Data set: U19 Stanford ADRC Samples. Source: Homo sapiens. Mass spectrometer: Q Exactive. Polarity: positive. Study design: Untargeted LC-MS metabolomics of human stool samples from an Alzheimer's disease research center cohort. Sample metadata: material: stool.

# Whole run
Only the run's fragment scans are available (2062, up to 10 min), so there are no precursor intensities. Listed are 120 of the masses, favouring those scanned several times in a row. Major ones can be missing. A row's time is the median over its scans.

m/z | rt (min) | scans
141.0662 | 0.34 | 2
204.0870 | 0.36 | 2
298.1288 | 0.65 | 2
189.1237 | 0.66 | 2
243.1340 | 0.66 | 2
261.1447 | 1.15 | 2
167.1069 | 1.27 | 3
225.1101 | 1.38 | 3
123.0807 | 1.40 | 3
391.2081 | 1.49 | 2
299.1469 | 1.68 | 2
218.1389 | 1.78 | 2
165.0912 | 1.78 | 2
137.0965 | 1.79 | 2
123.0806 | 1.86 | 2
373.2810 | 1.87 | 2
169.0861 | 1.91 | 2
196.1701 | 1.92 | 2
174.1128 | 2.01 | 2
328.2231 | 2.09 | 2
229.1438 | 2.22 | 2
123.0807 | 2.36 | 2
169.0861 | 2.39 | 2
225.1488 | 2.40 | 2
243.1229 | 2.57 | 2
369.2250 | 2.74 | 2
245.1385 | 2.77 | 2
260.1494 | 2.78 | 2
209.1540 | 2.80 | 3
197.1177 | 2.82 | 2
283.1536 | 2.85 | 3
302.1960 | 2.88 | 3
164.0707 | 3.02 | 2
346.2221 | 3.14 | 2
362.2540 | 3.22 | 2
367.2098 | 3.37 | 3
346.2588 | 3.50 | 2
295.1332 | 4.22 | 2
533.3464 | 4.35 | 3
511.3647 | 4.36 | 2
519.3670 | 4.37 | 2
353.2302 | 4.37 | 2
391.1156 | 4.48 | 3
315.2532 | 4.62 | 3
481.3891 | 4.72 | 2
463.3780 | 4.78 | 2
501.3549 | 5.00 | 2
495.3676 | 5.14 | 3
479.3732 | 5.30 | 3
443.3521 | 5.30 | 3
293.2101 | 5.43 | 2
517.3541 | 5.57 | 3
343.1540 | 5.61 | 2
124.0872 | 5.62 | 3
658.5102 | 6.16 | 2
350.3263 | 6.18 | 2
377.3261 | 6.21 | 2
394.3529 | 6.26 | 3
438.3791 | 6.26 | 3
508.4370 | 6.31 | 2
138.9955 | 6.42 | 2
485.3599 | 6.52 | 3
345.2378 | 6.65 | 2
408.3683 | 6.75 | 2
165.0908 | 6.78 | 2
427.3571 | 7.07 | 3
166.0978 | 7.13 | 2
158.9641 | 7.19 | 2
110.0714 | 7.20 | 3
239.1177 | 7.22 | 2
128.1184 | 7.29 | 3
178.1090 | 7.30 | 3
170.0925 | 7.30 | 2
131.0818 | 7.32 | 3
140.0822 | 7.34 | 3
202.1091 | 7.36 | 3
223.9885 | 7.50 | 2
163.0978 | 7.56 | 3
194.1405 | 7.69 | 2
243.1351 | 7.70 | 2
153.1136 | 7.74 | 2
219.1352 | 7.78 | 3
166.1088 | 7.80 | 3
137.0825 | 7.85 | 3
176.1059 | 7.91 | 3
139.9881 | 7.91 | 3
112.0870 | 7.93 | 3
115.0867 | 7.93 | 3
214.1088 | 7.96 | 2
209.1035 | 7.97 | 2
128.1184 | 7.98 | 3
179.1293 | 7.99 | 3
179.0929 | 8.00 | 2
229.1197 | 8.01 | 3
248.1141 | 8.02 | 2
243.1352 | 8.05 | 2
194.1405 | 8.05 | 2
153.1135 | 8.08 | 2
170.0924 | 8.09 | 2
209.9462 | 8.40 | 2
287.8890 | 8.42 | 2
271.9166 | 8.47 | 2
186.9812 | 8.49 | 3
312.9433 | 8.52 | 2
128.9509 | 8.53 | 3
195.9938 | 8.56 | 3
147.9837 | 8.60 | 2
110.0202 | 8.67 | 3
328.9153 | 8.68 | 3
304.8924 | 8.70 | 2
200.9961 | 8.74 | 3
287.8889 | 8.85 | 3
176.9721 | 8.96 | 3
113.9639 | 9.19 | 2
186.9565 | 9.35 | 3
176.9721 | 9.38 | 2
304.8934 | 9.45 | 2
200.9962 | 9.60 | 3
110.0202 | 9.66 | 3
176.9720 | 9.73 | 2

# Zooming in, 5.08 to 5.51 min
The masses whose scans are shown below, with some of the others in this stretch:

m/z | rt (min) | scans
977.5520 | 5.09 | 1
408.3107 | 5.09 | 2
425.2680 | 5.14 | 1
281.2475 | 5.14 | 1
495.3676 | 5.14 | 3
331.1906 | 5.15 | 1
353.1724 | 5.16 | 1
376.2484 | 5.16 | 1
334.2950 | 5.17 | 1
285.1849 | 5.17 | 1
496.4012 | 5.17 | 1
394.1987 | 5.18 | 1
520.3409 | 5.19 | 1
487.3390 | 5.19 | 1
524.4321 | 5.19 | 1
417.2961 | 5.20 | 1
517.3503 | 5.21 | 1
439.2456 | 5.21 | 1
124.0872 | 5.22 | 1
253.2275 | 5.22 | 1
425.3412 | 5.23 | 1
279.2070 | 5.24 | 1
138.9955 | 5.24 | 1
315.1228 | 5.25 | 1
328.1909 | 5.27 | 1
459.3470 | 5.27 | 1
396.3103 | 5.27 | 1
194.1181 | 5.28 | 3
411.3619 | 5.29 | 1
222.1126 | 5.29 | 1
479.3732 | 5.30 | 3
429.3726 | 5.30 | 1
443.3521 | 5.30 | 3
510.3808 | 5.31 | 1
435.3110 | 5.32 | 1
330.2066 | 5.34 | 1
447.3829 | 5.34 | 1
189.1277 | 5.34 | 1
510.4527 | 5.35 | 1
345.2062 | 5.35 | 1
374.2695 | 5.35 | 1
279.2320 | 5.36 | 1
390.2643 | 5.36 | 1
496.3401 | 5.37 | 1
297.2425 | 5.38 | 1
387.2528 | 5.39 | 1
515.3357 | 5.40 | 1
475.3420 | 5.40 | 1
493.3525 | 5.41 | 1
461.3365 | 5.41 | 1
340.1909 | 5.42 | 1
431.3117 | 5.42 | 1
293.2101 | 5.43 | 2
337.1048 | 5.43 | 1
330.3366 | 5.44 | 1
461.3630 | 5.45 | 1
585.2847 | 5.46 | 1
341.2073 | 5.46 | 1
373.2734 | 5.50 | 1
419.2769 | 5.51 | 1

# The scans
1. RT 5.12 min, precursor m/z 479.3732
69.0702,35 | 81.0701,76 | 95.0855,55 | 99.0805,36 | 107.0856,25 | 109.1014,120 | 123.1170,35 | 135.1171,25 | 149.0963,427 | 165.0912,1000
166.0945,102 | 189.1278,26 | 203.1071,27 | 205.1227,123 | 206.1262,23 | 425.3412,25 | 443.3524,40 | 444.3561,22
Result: C29H51O5+; most likely C29H50O5 as [M+H]+. No structure assigned. Estimated probability 0.96. Class: Prenol lipids.
Annotated peaks: 81.0701 C6H9+; 95.0855 C7H11+; 109.1014 C8H13+; 149.0963 C10H13O+; 165.0912 C10H13O2+; 205.1227 C13H17O2+

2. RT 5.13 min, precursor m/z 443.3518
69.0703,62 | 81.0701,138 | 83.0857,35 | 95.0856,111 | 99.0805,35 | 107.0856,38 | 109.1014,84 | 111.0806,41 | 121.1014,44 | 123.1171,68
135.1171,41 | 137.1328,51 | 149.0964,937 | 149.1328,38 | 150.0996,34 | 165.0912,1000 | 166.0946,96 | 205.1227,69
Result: Elutes with scan 1, and the two masses fit one molecule, C29H50O5, as [M+H]+ there and [M+H-2H2O]+ here. So this ion is probably C29H47O3+.
Annotated peaks: 69.0703 C5H9+; 81.0701 C6H9+; 95.0856 C7H11+; 109.1014 C8H13+; 111.0806 C7H11O+; 121.1014 C9H13+; 123.1171 C9H15+; 135.1171 C10H15+; 137.1328 C10H17+; 149.0964 C10H13O+; 165.0912 C10H13O2+; 205.1227 C13H17O2+

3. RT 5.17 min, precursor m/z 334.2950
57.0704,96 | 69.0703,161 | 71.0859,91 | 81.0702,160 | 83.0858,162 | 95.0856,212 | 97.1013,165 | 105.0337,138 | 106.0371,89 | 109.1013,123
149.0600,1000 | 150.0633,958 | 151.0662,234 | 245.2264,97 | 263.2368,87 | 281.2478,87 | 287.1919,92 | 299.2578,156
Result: The ion is C18H40NO4+.

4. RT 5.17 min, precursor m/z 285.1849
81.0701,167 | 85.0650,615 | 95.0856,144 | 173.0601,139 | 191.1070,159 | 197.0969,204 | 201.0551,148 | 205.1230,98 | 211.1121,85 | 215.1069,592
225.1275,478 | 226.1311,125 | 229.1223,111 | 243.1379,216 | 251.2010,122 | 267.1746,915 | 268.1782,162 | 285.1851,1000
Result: The ion is C19H25O2+. Estimated probability 1.00.
Annotated peaks: 81.0701 C6H9+; 85.0650 C5H9O+; 95.0856 C7H11+; 173.0601 C11H9O2+; 191.1070 C12H15O2+ (C7H10 lost); 197.0969 C14H13O+ (C5H12O lost); 205.1230 C13H17O2+ (C6H8 lost); 211.1121 C15H15O+ (C4H10O lost); 215.1069 C14H15O2+ (C5H10 lost); 225.1275 C16H17O+ (C3H8O lost); 229.1223 C15H17O2+ (C4H8 lost); 243.1379 C16H19O2+ (C3H6 lost); 267.1746 C19H23O+ (H2O lost); 285.1851 C19H25O2+ precursor

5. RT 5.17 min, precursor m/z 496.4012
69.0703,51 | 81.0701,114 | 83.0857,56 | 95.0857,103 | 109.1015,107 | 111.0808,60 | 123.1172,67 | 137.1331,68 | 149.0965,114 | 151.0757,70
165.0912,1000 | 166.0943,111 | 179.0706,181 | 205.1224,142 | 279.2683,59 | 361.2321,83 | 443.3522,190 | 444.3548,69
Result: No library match. Candidate ion formulas, none certain: C29H54NO5+, score 0.33. By mass alone: 151.0757 C9H11O2+, 149.0965 C10H13O+, 137.1331 C10H17+, 123.1172 C9H15+, 111.0808 C7H11O+, 109.1015 C8H13+, 95.0857 C7H11+, 83.0857 C6H11+, 81.0701 C6H9+, 69.0703 C5H9+.

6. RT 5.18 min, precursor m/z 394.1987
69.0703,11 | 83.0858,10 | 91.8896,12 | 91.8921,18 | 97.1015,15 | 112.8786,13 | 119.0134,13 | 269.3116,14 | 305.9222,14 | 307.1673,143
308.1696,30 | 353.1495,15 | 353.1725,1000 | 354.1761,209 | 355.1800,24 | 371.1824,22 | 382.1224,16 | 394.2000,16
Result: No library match. No confident formula.

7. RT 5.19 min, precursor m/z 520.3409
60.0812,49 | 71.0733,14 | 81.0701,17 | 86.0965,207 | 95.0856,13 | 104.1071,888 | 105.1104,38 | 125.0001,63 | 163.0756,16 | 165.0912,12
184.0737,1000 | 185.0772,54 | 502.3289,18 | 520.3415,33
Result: Lipid: LPC 18:2 (C26H50NO7P, [M+H]+).
Annotated peaks: 60.0812 C3H10N+; 86.0965 C5H12N+; 104.1071 C5H14NO+; 125.0001 C2H6O4P+; 184.0737 C5H15NO4P+; 520.3415 C26H51NO7P+ precursor

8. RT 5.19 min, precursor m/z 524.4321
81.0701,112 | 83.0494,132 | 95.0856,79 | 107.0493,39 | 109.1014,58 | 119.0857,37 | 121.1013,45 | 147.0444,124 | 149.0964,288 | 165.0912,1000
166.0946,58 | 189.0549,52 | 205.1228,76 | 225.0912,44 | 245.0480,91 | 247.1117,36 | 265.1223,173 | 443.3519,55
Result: C31H58NO5+; most likely C31H54O5 as [M+NH4]+. No structure assigned. This scan alone may not settle the call. Estimated probability 0.71.
Annotated peaks: 81.0701 C6H9+; 83.0494 C5H7O+; 95.0856 C7H11+; 109.1014 C8H13+; 121.1013 C9H13+; 147.0444 C9H7O2+; 149.0964 C10H13O+; 165.0912 C10H13O2+; 189.0549 C11H9O3+; 205.1228 C13H17O2+; 443.3519 C29H47O3+

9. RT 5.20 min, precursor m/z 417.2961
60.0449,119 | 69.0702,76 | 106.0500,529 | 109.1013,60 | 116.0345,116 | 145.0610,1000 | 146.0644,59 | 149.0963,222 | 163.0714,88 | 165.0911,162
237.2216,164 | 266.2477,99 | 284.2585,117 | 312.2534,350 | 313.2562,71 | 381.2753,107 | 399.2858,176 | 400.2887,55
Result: C21H41N2O6+; most likely C21H40N2O6 as [M+H]+. No structure assigned. Estimated probability 0.98. Class: Carboxylic acids and derivatives.
Annotated peaks: 60.0449 C2H6NO+; 69.0702 C5H9+; 106.0500 C3H8NO3+; 109.1013 C8H13+; 116.0345 C4H6NO3+; 145.0610 C5H9N2O3+; 149.0963 C10H13O+; 163.0714 C5H11N2O4+; 165.0911 C10H13O2+; 237.2216 C16H29O+; 266.2477 C17H32NO+; 284.2585 C17H34NO2+; 312.2534 C18H34NO3+; 381.2753 C21H37N2O4+ (2 H2O lost); 399.2858 C21H39N2O5+ (H2O lost)
Ranked candidates for C21H40N2O6 [M+H]+: 15% CCCCCCCCCCCCCC(O)CC(=O)NCC(=O)NC(CO)C(=O)O (in silico); 6% CC(C)CCCCCCCCCCC(O)CC(=O)NCC(=O)NC(CO)C(=O)O (in silico); 79% other

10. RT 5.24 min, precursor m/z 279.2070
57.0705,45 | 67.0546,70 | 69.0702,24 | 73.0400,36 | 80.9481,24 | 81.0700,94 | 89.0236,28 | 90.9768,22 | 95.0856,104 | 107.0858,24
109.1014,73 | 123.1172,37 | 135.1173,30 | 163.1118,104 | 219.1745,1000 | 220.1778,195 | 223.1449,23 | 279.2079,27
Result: C16H27N2O2+; most likely C16H26N2O2 as [M+H]+. No structure assigned. Estimated probability 0.96. Class: Benzene and substituted derivatives.
Annotated peaks: 57.0705 C4H9+; 67.0546 C5H7+; 81.0700 C6H9+; 95.0856 C7H11+; 109.1014 C8H13+; 163.1118 C11H15O+; 219.1745 C15H23O+ (CH4N2O lost); 279.2079 C16H27N2O2+ precursor
Ranked candidates for C16H26N2O2 [M+H]+: 19% (3,5-ditert-butyl-4-hydroxyphenyl)methylurea, CC(C)(C)c1cc(CNC(N)=O)cc(C(C)(C)C)c1O; 5% CN(Cc1cc(C(C)(C)C)c(O)c(C(C)(C)C)c1)N=O (in silico); 76% other

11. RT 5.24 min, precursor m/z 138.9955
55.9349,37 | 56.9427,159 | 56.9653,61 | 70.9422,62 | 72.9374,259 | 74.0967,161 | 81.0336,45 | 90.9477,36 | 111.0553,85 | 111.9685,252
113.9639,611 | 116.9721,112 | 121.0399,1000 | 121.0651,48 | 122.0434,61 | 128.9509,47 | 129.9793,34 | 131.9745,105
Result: Likely inorganic or metal-containing ion. Estimated probability 0.80.

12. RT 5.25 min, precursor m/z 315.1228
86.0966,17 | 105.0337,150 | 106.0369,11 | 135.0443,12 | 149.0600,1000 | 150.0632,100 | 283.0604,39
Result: Likely Diethylene glycol dibenzoate, O=C(OCCOCCOC(=O)c1ccccc1)c1ccccc1 (C18H18O5, [M+H]+). Estimated probability 0.84.
Annotated peaks: 105.0337 C7H5O+ benzoyl; 149.0600 C9H9O2+ (*CCOC(=O)c1ccccc1)
Ranked candidates for C18H18O5 [M+H]+: 84% Diethylene glycol dibenzoate, O=C(OCCOCCOC(=O)c1ccccc1)c1ccccc1; 16% other

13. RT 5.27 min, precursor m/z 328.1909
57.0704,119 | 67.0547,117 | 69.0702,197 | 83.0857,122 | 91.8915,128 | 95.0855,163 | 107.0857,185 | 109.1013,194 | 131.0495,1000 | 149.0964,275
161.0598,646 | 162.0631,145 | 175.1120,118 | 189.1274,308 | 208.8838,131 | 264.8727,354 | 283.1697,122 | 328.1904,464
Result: Tentative composition C20H26NO3+. Estimated probability 0.88.
Annotated peaks: 57.0704 C4H9+; 67.0547 C5H7+; 69.0702 C5H9+; 83.0857 C6H11+; 95.0855 C7H11+; 107.0857 C8H11+; 109.1013 C8H13+; 131.0495 C9H7O+; 149.0964 C10H13O+; 161.0598 C10H9O2+; 175.1120 C12H15O+; 189.1274 C13H17O+; 283.1697 C19H23O2+ (CH3NO lost); 328.1904 C20H26NO3+ precursor

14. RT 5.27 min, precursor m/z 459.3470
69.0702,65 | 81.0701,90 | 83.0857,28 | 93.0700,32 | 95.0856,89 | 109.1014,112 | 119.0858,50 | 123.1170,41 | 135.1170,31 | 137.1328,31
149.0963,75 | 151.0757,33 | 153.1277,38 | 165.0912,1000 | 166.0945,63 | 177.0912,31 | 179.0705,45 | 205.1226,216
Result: The ion is C29H47O4+. Estimated probability 1.00.
Annotated peaks: 69.0702 C5H9+; 81.0701 C6H9+; 95.0856 C7H11+; 109.1014 C8H13+; 119.0858 C9H11+; 123.1170 C9H15+; 149.0963 C10H13O+; 165.0912 C10H13O2+; 179.0705 C10H11O3+; 205.1226 C13H17O2+

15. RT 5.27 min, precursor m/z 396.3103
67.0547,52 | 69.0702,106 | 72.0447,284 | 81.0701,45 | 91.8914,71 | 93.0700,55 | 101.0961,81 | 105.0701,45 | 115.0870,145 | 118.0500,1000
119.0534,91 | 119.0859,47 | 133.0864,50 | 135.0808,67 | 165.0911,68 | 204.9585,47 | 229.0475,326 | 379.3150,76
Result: The ion is C23H42NO4+. This scan alone may not settle the call. Estimated probability 0.91.
Annotated peaks: 67.0547 C5H7+; 69.0702 C5H9+; 72.0447 C3H6NO+; 81.0701 C6H9+; 93.0700 C7H9+; 101.0961 C6H13O+; 105.0701 C8H9+; 118.0500 C4H8NO3+; 119.0859 C9H11+; 135.0808 C9H11O+; 165.0911 C10H13O2+

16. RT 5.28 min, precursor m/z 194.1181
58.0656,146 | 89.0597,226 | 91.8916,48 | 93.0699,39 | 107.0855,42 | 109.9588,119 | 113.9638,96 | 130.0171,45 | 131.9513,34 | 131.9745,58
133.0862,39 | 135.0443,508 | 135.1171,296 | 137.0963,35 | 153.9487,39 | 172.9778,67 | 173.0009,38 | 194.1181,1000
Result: Tentative composition C11H16NO2+. Estimated probability 0.80.
Annotated peaks: 58.0656 C3H8N+; 93.0699 C7H9+; 107.0855 C8H11+ (C3H5NO2 lost); 135.0443 C8H7O2+ (C3H9N lost); 135.1171 C10H15+ (CHNO2 lost); 137.0963 C9H13O+ (C2H3NO lost); 194.1181 C11H16NO2+ precursor

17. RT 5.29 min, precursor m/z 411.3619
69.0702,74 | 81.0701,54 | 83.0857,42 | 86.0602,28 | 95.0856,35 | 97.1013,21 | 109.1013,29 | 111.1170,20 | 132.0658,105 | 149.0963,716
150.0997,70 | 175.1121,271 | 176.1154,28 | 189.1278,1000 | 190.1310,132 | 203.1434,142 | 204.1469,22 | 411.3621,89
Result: [M+H]+ of C29H46O; a weak lead is CC(C)=CCCC(C)CCCC(C)=CCCC1(C)CCc2cc(C)c(C)c(C)c2O1 or something close to it. Estimated probability 0.51. Class: Prenol lipids.
Annotated peaks: 69.0702 C5H9+; 81.0701 C6H9+; 83.0857 C6H11+; 149.0963 C10H13O+; 175.1121 C12H15O+; 189.1278 C13H17O+; 203.1434 C14H19O+; 411.3621 C29H47O+ precursor
Ranked candidates: 9% CC(C)=CCCC(C)CCCC(C)=CCCC1(C)CCc2cc(C)c(C)c(C)c2O1 as [M+H]+; 6% CC(C)=CCCC(C)CCCC(C)CCCC1(C)CCc2c(C)c(O)c(C)c(C)c2O1 as [M+H-H2O]+; 3% CC(C)=CCCC(C)CCCC(C)=CCCC1(C)CCc2c(C)cc(C)c(C)c2O1 as [M+H]+ (in silico); 82% other

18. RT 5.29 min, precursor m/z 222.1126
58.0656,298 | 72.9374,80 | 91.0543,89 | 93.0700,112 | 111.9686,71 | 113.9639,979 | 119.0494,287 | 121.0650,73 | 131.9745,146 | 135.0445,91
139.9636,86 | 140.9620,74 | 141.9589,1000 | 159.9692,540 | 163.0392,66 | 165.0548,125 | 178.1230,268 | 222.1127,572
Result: Tentative composition C12H16NO3+. Much of the strong signal is not assigned to this ion.

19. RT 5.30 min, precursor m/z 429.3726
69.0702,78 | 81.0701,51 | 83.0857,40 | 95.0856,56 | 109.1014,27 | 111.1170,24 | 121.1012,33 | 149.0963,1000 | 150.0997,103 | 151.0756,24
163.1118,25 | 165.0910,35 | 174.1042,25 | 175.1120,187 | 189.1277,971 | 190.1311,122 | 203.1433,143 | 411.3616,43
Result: The ion is C29H49O2+. Estimated probability 1.00. Class: Prenol lipids.
Annotated peaks: 69.0702 C5H9+; 81.0701 C6H9+; 95.0856 C7H11+; 149.0963 C10H13O+; 175.1120 C12H15O+; 189.1277 C13H17O+; 203.1433 C14H19O+; 411.3616 C29H47O+ (H2O lost)

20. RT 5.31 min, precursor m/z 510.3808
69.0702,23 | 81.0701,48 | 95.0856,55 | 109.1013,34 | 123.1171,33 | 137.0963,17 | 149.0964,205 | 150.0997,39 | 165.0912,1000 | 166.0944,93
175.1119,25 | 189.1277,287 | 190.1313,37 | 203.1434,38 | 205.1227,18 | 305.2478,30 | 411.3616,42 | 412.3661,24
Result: Tentative composition C29H52NO6+. Estimated probability 0.66.
Annotated peaks: 81.0701 C6H9+; 95.0856 C7H11+; 149.0964 C10H13O+; 165.0912 C10H13O2+; 189.1277 C13H17O+

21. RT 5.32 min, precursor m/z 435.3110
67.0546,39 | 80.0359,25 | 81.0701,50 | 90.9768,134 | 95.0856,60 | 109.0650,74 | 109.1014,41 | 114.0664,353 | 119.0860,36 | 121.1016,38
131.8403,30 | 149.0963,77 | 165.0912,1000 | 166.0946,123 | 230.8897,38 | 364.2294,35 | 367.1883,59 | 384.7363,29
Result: Tentative composition C26H43O5+. Estimated probability 0.66.
Annotated peaks: 81.0701 C6H9+; 95.0856 C7H11+; 109.0650 C7H9O+; 109.1014 C8H13+; 149.0963 C10H13O+; 165.0912 C10H13O2+

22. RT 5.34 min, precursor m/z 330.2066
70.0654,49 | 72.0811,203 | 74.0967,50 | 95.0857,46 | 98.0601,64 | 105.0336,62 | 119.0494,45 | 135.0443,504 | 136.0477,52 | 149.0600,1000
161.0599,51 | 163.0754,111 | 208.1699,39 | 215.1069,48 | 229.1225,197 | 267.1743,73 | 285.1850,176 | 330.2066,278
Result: C20H28NO3+; most likely C20H27NO3 as [M+H]+. No structure assigned. Estimated probability 0.94.
Annotated peaks: 70.0654 C4H8N+; 72.0811 C4H10N+; 74.0967 C4H12N+; 95.0857 C7H11+; 98.0601 C5H8NO+; 105.0336 C7H5O+; 119.0494 C8H7O+; 135.0443 C8H7O2+; 149.0600 C9H9O2+; 161.0599 C10H9O2+; 163.0754 C10H11O2+; 215.1069 C14H15O2+; 229.1225 C15H17O2+; 267.1743 C19H23O+ (CH5NO2 lost); 285.1850 C19H25O2+ (CH3NO lost); 330.2066 C20H28NO3+ precursor
Ranked candidates for C20H27NO3 [M+H]+: 30% Piperamide-C9:1, O=C(CCCCCCC=Cc1ccc2c(c1)OCO2)N1CCCC1; 5% CC(C)CNC(=O)C=CCCCC=CCc1ccc2c(c1)OCO2; 65% other

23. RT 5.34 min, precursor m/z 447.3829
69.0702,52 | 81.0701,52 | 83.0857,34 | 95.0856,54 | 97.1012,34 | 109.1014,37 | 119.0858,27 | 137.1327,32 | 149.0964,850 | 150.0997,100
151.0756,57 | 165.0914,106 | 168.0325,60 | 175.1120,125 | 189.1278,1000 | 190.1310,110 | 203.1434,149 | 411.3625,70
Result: C29H51O3+; most likely C29H50O3 as [M+H]+. No structure assigned. Estimated probability 0.82. Class: Prenol lipids.
Annotated peaks: 69.0702 C5H9+; 81.0701 C6H9+; 95.0856 C7H11+; 149.0964 C10H13O+; 151.0756 C9H11O2+; 165.0914 C10H13O2+; 175.1120 C12H15O+; 189.1278 C13H17O+; 203.1434 C14H19O+; 411.3625 C29H47O+ (2 H2O lost)

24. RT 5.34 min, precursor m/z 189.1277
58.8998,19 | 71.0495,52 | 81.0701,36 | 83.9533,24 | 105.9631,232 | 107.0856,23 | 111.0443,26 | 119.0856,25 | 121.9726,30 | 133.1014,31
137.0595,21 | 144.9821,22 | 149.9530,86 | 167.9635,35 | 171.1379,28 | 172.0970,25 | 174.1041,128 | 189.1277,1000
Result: The ion is C13H17O+. This scan alone may not settle the call.

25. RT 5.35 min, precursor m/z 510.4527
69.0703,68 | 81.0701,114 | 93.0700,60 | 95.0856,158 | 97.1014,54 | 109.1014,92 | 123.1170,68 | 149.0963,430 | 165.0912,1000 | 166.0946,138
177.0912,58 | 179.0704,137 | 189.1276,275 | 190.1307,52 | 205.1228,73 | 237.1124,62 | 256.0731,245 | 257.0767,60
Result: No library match. Candidate ion formulas, none certain: C31H60NO4+, score 0.87. Assuming C31H60NO4+: assigned product ions: 205.1228 C13H17O2+, 189.1276 C13H17O+, 179.0704 C10H11O3+, 177.0912 C11H13O2+, 165.0912 C10H13O2+, 149.0963 C10H13O+, 123.1170 C9H15+, 109.1014 C8H13+, 97.1014 C7H13+, 95.0856 C7H11+, 93.0700 C7H9+, 81.0701 C6H9+, 69.0703 C5H9+.

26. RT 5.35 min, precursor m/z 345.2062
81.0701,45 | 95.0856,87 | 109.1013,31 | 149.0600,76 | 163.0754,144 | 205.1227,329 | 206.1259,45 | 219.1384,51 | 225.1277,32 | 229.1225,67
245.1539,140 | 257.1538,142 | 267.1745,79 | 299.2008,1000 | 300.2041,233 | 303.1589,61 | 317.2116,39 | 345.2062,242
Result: C21H29O4+; most likely C21H28O4 as [M+H]+. No structure assigned. Estimated probability 0.94.
Annotated peaks: 81.0701 C6H9+; 95.0856 C7H11+; 149.0600 C9H9O2+; 163.0754 C10H11O2+; 205.1227 C13H17O2+; 219.1384 C14H19O2+; 229.1225 C15H17O2+; 245.1539 C16H21O2+; 257.1538 C17H21O2+ (C4H8O2 lost); 267.1745 C19H23O+ (C2H6O3 lost); 299.2008 C20H27O2+ (CH2O2 lost); 303.1589 C18H23O4+ (C3H6 lost); 345.2062 C21H29O4+ precursor

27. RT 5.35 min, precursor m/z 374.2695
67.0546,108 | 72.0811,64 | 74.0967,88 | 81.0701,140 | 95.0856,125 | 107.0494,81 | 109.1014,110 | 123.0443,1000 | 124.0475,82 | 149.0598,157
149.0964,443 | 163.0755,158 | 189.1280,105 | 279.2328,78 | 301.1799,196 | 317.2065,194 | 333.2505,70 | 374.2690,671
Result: Tentative composition C23H36NO3+. Estimated probability 0.77.
Annotated peaks: 67.0546 C5H7+; 72.0811 C4H10N+; 74.0967 C4H12N+; 81.0701 C6H9+; 95.0856 C7H11+; 107.0494 C7H7O+; 109.1014 C8H13+; 123.0443 C7H7O2+; 149.0598 C9H9O2+; 149.0964 C10H13O+; 163.0755 C10H11O2+; 189.1280 C13H17O+; 279.2328 C18H31O2+ (C5H5NO lost); 301.1799 C19H25O3+ (C4H11N lost); 374.2690 C23H36NO3+ precursor

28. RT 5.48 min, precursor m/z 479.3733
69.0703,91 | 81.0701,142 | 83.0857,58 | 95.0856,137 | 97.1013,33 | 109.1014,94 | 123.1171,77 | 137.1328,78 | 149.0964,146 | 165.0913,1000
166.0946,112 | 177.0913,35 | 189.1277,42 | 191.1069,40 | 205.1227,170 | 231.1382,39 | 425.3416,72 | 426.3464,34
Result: [M+H]+ of C29H50O5; a weak lead is Cc1c(C)c2c(c(C)c1O)CCC(C)(CCCC(C)CCCC(C)(O)CCC(O)C(C)(C)O)O2 or something close to it. Estimated probability 0.51. Class: Prenol lipids.
Annotated peaks: 69.0703 C5H9+; 81.0701 C6H9+; 83.0857 C6H11+; 95.0856 C7H11+; 109.1014 C8H13+; 123.1171 C9H15+; 137.1328 C10H17+; 149.0964 C10H13O+; 165.0913 C10H13O2+; 189.1277 C13H17O+; 205.1227 C13H17O2+; 425.3416 C29H45O2+ (3 H2O lost)
Ranked candidates for C29H50O5 [M+H]+: 12% Cc1c(C)c2c(c(C)c1O)CCC(C)(CCCC(C)CCCC(C)(O)CCC(O)C(C)(C)O)O2; 6% CCC(O)C(O)CCC(C)(O)CCCC(C)CCCC1(C)CCc2c(C)c(O)c(C)c(C)c2O1; 4% Cc1c(C)c2c(c(C)c1O)CCC(C)(CCCC(CO)CCCC(CO)CCCC(C)CO)O2; 78% other

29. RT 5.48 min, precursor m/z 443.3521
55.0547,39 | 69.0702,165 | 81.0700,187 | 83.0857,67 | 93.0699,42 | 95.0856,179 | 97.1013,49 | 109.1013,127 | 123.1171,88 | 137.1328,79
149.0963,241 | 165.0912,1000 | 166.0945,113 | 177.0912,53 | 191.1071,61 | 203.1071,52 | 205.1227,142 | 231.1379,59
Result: Elutes with scan 28, and together they fit one molecule, C29H50O5, as [M+H]+ there and [M+H-2H2O]+ here. That would make the ion C29H47O3+.
Annotated peaks: 69.0702 C5H9+; 81.0700 C6H9+; 83.0857 C6H11+; 93.0699 C7H9+; 95.0856 C7H11+; 97.1013 C7H13+; 109.1013 C8H13+; 123.1171 C9H15+; 137.1328 C10H17+; 149.0963 C10H13O+; 165.0912 C10H13O2+; 177.0912 C11H13O2+; 191.1071 C12H15O2+; 203.1071 C13H15O2+; 205.1227 C13H17O2+; 231.1379 C15H19O2+

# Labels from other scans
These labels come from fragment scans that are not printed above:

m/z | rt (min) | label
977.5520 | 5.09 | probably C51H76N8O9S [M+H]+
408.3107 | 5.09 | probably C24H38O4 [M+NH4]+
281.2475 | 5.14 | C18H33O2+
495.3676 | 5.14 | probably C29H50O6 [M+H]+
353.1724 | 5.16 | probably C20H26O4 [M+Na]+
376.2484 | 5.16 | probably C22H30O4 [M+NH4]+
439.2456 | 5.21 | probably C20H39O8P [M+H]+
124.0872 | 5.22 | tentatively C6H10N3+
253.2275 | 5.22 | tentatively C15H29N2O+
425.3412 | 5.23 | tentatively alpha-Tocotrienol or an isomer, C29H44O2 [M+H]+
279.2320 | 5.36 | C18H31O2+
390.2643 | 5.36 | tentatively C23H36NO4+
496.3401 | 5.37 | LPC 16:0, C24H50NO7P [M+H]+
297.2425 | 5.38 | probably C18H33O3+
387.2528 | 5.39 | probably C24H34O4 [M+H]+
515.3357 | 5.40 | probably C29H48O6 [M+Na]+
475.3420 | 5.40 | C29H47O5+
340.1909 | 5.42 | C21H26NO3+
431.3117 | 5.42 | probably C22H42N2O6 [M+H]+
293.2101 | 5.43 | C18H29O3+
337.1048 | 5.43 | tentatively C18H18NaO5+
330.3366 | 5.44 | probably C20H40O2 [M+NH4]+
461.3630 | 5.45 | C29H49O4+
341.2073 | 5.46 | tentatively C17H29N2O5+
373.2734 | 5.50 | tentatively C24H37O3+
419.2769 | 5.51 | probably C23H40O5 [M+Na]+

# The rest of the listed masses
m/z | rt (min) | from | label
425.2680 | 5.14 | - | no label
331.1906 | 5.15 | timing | probably [M+H]+ of the molecule that gives 353.1724 (C20H26O4)
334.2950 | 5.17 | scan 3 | probably C18H40NO4+
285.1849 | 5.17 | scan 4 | C19H25O2+
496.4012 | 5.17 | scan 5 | no label
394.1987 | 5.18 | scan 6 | no label
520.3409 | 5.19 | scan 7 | LPC 18:2, C26H50NO7P [M+H]+
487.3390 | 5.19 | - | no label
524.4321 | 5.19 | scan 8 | probably C31H54O5 [M+NH4]+
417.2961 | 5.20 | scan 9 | probably C21H40N2O6 [M+H]+
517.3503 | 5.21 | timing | probably [M+Na]+ of the molecule that gives 495.3676 (C29H50O6)
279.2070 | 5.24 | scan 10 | probably C16H26N2O2 [M+H]+
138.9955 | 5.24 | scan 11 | probably an inorganic or metal-containing ion
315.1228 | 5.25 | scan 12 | likely Diethylene glycol dibenzoate, C18H18O5 [M+H]+, usually a lab contaminant
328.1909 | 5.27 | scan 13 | tentatively C20H26NO3+
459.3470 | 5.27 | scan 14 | C29H47O4+
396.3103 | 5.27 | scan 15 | probably C23H42NO4+
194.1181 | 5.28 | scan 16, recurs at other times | tentatively C11H16NO2+ (perhaps background, or a peak's tail)
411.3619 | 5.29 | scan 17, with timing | tentatively CC(C)=CCCC(C)CCCC(C)=CCCC1(C)CCc2cc(C)c(C)c(C)c2O1 or an isomer, C29H46O [M+H]+, though it may just be [M+H-2H2O]+ of the molecule that gives 447.3829 (C29H50O3)
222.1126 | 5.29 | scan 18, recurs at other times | tentatively C12H16NO3+ (the spectrum may be mixed) (perhaps background, or a peak's tail)
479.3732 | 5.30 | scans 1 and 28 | tentatively Cc1c(C)c2c(c(C)c1O)CCC(C)(CCCC(C)CCCC(C)(O)CCC(O)C(C)(C)O)O2 or an isomer, C29H50O5 [M+H]+
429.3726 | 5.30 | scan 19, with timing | probably [M+H-H2O]+ of the molecule that gives 447.3829 (C29H50O3)
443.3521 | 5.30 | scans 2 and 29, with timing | probably [M+H-2H2O]+ of the molecule that gives 479.3732 (C29H50O5)
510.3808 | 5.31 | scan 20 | tentatively C29H52NO6+
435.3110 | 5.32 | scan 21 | tentatively C26H43O5+
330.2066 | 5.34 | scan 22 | probably C20H27NO3 [M+H]+
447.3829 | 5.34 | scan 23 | probably C29H50O3 [M+H]+
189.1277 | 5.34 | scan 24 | probably C13H17O+
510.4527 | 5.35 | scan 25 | no label
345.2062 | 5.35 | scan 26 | probably C21H28O4 [M+H]+
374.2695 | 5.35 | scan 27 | tentatively C23H36NO3+
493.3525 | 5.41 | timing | probably [M+H]+ of the molecule that gives 515.3357 (C29H48O6)
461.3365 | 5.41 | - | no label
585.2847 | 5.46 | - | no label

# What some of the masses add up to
- At 5.14 min, 2 masses probably come from one molecule, C29H50O6: 495.3676 [M+H]+ and 517.3503 [M+Na]+.
- At 5.16 min, 2 masses probably come from one molecule, C20H26O4: 353.1724 [M+Na]+ and 331.1906 [M+H]+.
- At 5.30 min, 2 masses probably come from one molecule, tentatively Cc1c(C)c2c(c(C)c1O)CCC(C)(CCCC(C)CCCC(C)(O)CCC(O)C(C)(C)O)O2 or an isomer (C29H50O5): 479.3732 [M+H]+ and 443.3521 [M+H-2H2O]+.
- At 5.34 min, 2 masses probably come from one molecule, C29H50O3: 447.3829 [M+H]+ and 429.3726 [M+H-H2O]+.
- At 5.40 min, 2 masses probably come from one molecule, C29H48O6: 515.3357 [M+Na]+ and 493.3525 [M+H]+.